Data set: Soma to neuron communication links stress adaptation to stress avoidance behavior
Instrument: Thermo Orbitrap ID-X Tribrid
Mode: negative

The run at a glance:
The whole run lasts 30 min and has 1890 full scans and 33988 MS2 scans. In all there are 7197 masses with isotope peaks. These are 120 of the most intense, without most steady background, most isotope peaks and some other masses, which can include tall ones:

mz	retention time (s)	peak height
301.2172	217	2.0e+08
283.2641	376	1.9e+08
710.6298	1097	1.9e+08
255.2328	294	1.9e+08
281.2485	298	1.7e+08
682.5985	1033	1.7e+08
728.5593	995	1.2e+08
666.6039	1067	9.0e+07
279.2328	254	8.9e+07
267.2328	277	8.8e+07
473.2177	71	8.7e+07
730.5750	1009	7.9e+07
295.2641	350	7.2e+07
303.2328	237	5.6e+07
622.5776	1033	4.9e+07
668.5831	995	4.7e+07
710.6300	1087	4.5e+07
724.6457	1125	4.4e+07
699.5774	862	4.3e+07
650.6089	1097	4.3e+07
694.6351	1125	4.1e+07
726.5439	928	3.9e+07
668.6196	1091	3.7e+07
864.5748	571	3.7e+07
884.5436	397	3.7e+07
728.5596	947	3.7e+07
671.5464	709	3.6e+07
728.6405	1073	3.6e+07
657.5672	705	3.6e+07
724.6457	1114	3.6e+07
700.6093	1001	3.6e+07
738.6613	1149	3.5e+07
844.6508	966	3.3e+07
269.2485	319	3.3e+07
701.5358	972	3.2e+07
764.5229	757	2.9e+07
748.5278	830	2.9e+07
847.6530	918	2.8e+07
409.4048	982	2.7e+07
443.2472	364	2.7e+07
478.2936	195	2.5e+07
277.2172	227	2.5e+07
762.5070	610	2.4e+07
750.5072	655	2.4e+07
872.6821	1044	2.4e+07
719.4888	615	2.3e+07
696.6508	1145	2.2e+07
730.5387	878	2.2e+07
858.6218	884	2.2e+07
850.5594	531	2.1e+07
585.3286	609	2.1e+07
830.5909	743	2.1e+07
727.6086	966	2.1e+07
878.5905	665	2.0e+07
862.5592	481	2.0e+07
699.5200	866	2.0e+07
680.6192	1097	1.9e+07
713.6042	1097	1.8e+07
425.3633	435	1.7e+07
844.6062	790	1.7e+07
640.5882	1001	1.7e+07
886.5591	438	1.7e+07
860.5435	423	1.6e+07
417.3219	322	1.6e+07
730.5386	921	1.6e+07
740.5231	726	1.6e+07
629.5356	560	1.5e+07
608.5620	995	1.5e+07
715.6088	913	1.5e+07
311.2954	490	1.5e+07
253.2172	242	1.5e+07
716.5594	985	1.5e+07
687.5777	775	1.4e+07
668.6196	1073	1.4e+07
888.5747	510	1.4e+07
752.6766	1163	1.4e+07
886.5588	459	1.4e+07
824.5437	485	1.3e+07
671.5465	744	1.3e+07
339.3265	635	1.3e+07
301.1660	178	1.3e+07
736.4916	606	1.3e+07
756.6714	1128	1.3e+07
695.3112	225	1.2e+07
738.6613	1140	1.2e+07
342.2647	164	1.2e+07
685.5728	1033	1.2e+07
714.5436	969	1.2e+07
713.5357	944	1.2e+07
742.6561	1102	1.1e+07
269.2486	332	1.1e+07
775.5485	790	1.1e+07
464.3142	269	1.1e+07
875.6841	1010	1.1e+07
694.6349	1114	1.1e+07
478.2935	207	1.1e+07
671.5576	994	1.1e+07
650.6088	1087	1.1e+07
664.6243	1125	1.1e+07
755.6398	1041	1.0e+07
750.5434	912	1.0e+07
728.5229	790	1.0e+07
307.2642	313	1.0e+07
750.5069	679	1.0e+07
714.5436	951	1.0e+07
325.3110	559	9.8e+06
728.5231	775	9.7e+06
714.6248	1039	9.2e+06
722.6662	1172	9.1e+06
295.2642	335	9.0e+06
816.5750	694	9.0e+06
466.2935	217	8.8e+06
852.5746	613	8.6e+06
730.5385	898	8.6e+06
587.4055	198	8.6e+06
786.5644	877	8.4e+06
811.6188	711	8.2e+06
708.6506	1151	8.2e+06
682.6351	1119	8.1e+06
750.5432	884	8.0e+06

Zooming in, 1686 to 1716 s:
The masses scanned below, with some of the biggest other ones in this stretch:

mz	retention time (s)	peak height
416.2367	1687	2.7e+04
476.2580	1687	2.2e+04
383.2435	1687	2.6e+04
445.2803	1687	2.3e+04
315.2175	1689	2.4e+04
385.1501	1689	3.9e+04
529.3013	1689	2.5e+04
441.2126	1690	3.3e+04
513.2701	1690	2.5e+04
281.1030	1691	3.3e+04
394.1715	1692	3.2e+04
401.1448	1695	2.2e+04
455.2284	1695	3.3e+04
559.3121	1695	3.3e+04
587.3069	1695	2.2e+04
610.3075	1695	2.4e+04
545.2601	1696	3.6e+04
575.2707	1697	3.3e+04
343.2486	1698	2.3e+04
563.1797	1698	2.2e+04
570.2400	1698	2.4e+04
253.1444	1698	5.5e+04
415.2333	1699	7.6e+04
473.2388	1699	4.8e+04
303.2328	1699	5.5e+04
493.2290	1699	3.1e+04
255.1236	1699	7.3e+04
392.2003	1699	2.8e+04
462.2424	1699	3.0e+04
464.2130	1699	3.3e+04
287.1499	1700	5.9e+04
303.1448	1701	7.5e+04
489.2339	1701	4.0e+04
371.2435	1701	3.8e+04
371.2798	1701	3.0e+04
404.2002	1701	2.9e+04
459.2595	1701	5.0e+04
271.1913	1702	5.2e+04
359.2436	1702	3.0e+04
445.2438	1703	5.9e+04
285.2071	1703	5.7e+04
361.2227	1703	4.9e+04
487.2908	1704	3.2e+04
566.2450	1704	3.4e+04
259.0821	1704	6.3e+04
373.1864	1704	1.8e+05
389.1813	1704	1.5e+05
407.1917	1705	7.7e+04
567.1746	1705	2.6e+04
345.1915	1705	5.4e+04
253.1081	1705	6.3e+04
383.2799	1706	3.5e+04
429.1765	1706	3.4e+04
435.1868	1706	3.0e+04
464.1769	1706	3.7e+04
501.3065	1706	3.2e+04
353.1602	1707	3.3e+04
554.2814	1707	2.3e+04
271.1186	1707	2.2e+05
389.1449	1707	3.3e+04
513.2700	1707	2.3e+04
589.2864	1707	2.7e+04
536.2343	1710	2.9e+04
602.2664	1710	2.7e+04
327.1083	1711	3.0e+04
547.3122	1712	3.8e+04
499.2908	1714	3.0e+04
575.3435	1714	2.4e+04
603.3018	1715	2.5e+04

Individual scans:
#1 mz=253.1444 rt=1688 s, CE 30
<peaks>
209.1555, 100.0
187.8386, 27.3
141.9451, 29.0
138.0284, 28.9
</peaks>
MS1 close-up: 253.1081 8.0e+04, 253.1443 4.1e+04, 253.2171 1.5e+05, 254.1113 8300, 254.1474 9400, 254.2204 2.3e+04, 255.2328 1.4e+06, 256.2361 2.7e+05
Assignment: C14H21O4-; most likely C14H22O4 as [M-H]-. No structure assigned. The spectrum may be mixed.
Structure candidates for C14H22O4 [M-H]-, most likely first:
0.26 C=C1C(=O)OC(CCCCCCCC)C1C(=O)O
0.04 4-methyl-2-octyl-5-oxo-2H-furan-3-carboxylic acid, CCCCCCCCC1OC(=O)C(C)=C1C(=O)O
0.70 other
Peak formulas, by exact mass:
209.1555 C13H21O2- (CO2 lost)

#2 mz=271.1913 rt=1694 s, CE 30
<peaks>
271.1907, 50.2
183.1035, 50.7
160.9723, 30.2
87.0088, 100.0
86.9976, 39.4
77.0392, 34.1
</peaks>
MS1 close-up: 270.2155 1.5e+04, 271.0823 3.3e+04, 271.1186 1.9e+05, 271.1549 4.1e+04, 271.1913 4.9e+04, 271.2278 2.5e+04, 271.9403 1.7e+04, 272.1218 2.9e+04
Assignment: The ion is C15H27O4-.
Peak formulas, by exact mass:
271.1907 C15H27O4- (precursor)
183.1035 C10H15O3- (C5H12O lost)
87.0088 C3H3O3-
77.0392 C6H5-

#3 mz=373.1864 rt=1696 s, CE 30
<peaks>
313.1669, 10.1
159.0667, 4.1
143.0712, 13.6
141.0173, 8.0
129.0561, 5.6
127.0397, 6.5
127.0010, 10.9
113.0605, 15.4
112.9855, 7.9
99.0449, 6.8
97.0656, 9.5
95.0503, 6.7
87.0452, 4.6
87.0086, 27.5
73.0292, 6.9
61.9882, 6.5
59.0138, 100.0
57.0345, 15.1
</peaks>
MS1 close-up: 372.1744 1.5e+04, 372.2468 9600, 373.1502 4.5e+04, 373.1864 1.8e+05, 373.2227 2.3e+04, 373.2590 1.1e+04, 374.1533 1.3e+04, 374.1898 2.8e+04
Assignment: The ion is C18H29O8-.
Peak formulas, by exact mass:
159.0667 C7H11O4-
143.0712 C7H11O3-
129.0561 C6H9O3-
127.0397 C6H7O3-
113.0605 C6H9O2-
99.0449 C5H7O2-
97.0656 C6H9O-
95.0503 C6H7O-
87.0452 C4H7O2-
87.0086 C3H3O3-
73.0292 C3H5O2-
59.0138 C2H3O2-
57.0345 C3H5O-

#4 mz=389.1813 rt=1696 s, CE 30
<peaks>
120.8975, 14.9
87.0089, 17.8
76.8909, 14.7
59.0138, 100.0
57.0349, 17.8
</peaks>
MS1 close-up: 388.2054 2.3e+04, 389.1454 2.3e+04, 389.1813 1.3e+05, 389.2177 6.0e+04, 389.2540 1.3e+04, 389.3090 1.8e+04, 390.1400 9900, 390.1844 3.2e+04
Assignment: The ion is C18H29O9-.
Peak formulas, by exact mass:
87.0089 C3H3O3-
59.0138 C2H3O2-
57.0349 C3H5O-

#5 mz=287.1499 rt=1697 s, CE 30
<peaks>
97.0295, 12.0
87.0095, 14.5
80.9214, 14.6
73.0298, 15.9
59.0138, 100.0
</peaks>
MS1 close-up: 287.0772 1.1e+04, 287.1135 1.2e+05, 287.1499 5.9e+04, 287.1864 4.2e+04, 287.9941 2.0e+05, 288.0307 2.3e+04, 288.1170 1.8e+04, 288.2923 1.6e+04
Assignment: The ion is C14H23O6-.
Peak formulas, by exact mass:
97.0295 C5H5O2-
87.0095 C3H3O3-
73.0298 C3H5O2-
59.0138 C2H3O2-

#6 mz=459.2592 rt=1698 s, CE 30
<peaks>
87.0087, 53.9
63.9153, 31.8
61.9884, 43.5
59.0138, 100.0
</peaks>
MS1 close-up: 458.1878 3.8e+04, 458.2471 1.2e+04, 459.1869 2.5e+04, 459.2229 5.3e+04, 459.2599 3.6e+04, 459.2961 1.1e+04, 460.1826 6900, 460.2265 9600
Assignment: Ion formula probably C23H39O9-. This scan alone may not settle the call. The spectrum may be mixed.
Peak formulas, by exact mass:
87.0087 C3H3O3-
59.0138 C2H3O2-

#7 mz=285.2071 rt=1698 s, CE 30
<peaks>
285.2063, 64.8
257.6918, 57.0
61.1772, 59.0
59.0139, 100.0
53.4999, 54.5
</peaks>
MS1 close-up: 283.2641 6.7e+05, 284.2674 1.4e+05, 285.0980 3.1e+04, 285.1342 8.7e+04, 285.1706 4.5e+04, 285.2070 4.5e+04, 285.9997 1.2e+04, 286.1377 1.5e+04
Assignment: The ion is C16H29O4-. This scan alone may not settle the call. The spectrum may be mixed.

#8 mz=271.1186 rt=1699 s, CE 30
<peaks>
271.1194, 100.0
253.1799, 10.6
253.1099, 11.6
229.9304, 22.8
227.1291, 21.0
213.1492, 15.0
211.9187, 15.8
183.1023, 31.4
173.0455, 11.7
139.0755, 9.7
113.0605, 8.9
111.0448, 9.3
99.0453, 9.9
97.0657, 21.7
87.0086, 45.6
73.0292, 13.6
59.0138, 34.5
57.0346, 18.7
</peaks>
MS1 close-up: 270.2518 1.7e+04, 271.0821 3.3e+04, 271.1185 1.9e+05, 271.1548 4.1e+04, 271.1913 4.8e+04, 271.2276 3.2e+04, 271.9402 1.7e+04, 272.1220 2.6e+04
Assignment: The ion is C13H19O6-.
Peak formulas, by exact mass:
271.1194 C13H19O6- (precursor)
227.1291 C12H19O4- (CO2 lost)
183.1023 C10H15O3- (C3H4O3 lost)
173.0455 C7H9O5- (C6H10O lost)
139.0755 C8H11O2-
113.0605 C6H9O2-
111.0448 C6H7O2-
99.0453 C5H7O2-
97.0657 C6H9O-
87.0086 C3H3O3-
73.0292 C3H5O2-
59.0138 C2H3O2-
57.0346 C3H5O-

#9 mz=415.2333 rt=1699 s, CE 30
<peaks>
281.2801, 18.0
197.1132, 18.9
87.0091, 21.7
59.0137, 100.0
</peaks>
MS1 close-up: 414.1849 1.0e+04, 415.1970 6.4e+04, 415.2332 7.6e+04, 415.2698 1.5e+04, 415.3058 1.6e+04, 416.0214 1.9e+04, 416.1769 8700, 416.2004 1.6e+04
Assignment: The ion is C21H35O8-.
Peak formulas, by exact mass:
87.0091 C3H3O3-
59.0137 C2H3O2-

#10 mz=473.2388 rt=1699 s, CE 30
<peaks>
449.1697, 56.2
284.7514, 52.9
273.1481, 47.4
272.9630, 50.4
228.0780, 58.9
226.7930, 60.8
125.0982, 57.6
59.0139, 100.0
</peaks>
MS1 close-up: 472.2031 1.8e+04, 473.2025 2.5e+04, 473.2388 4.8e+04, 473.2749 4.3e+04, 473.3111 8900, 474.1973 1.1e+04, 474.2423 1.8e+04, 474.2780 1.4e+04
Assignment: Ion formula probably C23H37O10-. This ion alone may not settle the call. The spectrum may be mixed.

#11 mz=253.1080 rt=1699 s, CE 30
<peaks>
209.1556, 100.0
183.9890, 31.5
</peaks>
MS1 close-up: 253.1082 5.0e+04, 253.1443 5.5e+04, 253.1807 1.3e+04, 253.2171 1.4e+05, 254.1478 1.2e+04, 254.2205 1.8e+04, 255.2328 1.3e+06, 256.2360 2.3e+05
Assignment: The ion is C13H17O5-. This ion alone may not settle the call. The spectrum may be mixed.

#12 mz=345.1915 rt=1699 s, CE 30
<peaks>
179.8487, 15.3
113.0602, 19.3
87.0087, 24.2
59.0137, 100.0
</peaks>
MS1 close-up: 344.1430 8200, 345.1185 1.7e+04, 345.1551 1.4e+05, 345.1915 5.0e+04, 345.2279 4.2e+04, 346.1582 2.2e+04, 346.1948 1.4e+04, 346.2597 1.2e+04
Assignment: The ion is C17H29O7-.
Peak formulas, by exact mass:
113.0602 C6H9O2-
87.0087 C3H3O3-
59.0137 C2H3O2-

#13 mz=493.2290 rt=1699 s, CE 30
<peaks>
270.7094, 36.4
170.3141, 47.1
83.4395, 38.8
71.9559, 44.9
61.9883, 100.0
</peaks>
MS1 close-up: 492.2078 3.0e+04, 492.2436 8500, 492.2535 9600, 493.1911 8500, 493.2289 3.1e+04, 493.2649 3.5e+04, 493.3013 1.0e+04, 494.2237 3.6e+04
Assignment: Ion formula probably C22H37O12-. This ion alone may not settle the call. Some main peaks are unassigned, so the spectrum may be mixed. The spectrum may be mixed.

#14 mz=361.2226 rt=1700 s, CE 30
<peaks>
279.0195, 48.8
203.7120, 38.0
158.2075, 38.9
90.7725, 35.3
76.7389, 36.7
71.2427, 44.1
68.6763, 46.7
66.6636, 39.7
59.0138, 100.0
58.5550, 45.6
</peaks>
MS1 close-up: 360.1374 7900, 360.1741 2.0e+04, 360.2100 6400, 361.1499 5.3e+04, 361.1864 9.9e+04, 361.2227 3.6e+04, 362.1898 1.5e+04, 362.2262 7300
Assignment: The ion is C18H33O7-. Some main peaks are unassigned, so the spectrum may be mixed. The spectrum may be mixed.

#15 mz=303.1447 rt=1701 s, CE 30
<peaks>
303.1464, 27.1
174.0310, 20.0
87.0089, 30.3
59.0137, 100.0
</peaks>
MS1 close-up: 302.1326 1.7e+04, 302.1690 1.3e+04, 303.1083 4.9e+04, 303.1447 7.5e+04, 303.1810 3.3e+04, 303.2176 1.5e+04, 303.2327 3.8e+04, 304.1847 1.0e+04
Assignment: Ion formula probably C14H23O7-. The spectrum may be mixed.
Peak formulas, by exact mass:
303.1464 C14H23O7- (precursor)
87.0089 C3H3O3-
59.0137 C2H3O2-

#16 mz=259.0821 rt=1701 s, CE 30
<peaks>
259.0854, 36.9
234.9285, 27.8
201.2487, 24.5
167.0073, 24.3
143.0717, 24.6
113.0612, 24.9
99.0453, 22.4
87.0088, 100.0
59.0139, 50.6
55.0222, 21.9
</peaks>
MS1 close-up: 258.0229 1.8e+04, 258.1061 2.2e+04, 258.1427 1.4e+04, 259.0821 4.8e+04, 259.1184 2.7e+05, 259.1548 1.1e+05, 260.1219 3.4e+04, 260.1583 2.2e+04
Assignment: Ion formula probably C11H15O7-. The spectrum may be mixed.
Structure candidates for C11H16O7 [M-H]-, most likely first:
0.13 CC(=O)OC1C(C)OC(O)(C(C)=O)C1(O)C(C)=O
0.05 CC(C)CC(=O)OC1=C(O)C(C(O)CO)OC1=O
0.03 methyl 4,6-diacetyloxyoxane-2-carboxylate, COC(=O)C1CC(OC(C)=O)CC(OC(C)=O)O1
0.79 other
Peak formulas, by exact mass:
143.0717 C7H11O3-
113.0612 C6H9O2-
99.0453 C5H7O2-
87.0088 C3H3O3-
59.0139 C2H3O2-

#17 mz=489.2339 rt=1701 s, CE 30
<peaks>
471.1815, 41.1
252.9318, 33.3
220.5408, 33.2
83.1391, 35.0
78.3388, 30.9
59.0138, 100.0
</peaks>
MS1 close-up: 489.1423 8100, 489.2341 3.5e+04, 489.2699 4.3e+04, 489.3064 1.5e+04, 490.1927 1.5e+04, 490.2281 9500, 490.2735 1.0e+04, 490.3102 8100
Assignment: Ion formula probably C23H37O11-. This ion alone may not settle the call. Some main peaks are unassigned, so the spectrum may be mixed. The spectrum may be mixed.

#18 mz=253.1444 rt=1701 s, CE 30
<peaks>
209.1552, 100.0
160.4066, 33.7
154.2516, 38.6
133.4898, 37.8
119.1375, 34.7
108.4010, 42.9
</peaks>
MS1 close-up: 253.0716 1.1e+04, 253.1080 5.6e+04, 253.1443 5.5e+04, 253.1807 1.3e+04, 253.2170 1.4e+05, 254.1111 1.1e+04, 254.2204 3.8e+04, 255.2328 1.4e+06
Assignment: The ion is C14H21O4-. This scan alone may not settle the call. The spectrum may be mixed.

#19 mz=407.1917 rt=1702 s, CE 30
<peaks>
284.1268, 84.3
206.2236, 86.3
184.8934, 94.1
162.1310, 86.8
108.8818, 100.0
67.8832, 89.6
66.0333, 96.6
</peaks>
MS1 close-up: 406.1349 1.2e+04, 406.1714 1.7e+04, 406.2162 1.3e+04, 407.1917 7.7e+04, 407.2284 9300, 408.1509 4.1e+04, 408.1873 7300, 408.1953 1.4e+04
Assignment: The ion is C18H31O10-. This scan alone may not settle the call. Some main peaks are unassigned, so the spectrum may be mixed.

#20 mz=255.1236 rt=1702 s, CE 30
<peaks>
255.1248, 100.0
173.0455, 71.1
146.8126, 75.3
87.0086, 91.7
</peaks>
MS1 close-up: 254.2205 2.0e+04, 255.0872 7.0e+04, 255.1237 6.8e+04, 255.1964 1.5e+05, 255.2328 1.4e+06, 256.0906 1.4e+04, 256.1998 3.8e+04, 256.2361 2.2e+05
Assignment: Ion formula probably C13H19O5-. This scan alone may not settle the call. The spectrum may be mixed.
Peak formulas, by exact mass:
255.1248 C13H19O5- (precursor)
173.0455 C7H9O5- (C6H10 lost)
87.0086 C3H3O3-

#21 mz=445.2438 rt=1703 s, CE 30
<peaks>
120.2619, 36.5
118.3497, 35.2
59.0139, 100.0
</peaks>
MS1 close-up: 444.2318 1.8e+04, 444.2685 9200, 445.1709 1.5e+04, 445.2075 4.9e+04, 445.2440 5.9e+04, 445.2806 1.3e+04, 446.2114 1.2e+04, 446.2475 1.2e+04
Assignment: Ion formula probably C22H37O9-. This scan alone may not settle the call. The spectrum may be mixed.
Peak formulas, by exact mass:
59.0139 C2H3O2-

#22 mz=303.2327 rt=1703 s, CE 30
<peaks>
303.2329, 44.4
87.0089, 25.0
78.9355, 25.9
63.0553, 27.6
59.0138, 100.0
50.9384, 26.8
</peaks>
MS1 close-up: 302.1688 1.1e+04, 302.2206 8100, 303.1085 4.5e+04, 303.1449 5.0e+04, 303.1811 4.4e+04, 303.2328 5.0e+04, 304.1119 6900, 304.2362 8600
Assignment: Ion formula probably C20H31O2-. The spectrum may be mixed.

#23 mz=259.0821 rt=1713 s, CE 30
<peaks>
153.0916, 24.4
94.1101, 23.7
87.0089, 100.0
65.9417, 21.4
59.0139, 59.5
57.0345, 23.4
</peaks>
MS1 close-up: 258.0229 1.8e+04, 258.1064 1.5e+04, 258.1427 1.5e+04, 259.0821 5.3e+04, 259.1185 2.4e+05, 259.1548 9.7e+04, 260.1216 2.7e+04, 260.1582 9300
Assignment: The ion is C11H15O7-.
Peak formulas, by exact mass:
153.0916 C9H13O2-
87.0089 C3H3O3-
59.0139 C2H3O2-
57.0345 C3H5O-

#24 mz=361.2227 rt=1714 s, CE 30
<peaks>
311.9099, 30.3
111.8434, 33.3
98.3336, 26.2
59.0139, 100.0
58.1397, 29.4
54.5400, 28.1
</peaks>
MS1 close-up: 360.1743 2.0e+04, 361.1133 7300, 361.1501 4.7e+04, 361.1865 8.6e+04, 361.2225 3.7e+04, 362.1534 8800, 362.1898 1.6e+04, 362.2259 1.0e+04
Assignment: The ion is C18H33O7-. Some main peaks are unassigned, so the spectrum may be mixed. The spectrum may be mixed.

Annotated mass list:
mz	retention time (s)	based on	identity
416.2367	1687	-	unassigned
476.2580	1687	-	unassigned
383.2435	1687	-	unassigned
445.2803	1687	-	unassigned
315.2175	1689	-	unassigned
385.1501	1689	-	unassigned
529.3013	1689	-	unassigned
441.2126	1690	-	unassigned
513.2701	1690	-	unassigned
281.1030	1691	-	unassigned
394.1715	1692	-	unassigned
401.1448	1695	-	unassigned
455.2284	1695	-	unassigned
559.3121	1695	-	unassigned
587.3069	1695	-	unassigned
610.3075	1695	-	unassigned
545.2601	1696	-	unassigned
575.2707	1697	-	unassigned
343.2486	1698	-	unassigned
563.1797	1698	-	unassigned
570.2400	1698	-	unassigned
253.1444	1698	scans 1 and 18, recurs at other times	probably C14H22O4 [M-H]- (the spectrum may be mixed) (perhaps background, or a peak's tail)
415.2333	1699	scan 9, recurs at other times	C21H35O8- (perhaps background, or a peak's tail)
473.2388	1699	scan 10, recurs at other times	tentatively C23H37O10- (the spectrum may be mixed) (perhaps background, or a peak's tail)
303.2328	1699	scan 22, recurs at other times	tentatively C20H31O2- (the spectrum may be mixed) (perhaps background, or a peak's tail)
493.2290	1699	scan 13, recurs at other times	tentatively C22H37O12- (the spectrum may be mixed) (perhaps background, or a peak's tail)
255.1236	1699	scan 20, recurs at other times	tentatively C13H19O5- (the spectrum may be mixed) (perhaps background, or a peak's tail)
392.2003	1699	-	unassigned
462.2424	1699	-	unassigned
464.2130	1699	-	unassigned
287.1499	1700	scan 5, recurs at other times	C14H23O6- (perhaps background, or a peak's tail)
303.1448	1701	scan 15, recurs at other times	tentatively C14H23O7- (the spectrum may be mixed) (perhaps background, or a peak's tail)
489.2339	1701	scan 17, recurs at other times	tentatively C23H37O11- (the spectrum may be mixed) (perhaps background, or a peak's tail)
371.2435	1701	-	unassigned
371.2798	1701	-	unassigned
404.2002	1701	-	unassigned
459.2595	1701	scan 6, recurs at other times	tentatively C23H39O9- (the spectrum may be mixed) (perhaps background, or a peak's tail)
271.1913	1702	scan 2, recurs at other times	C15H27O4- (perhaps background, or a peak's tail)
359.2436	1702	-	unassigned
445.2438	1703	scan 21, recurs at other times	tentatively C22H37O9- (the spectrum may be mixed) (perhaps background, or a peak's tail)
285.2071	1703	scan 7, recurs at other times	probably C16H29O4- (the spectrum may be mixed) (perhaps background, or a peak's tail)
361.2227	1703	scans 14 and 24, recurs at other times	probably C18H33O7- (the spectrum may be mixed) (perhaps background, or a peak's tail)
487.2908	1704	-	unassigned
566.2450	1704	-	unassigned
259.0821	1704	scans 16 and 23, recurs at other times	tentatively C11H15O7- (the spectrum may be mixed) (perhaps background, or a peak's tail)
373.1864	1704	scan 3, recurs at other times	C18H29O8- (perhaps background, or a peak's tail)
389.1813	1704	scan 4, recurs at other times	C18H29O9- (perhaps background, or a peak's tail)
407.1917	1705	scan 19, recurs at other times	probably C18H31O10- (the spectrum may be mixed) (perhaps background, or a peak's tail)
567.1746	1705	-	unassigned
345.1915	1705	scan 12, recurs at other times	C17H29O7- (perhaps background, or a peak's tail)
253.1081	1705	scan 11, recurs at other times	probably C13H17O5- (the spectrum may be mixed) (perhaps background, or a peak's tail)
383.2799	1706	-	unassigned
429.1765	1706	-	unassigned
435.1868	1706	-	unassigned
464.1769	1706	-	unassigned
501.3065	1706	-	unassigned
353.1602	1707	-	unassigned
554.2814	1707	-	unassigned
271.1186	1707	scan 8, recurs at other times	C13H19O6- (perhaps background, or a peak's tail)
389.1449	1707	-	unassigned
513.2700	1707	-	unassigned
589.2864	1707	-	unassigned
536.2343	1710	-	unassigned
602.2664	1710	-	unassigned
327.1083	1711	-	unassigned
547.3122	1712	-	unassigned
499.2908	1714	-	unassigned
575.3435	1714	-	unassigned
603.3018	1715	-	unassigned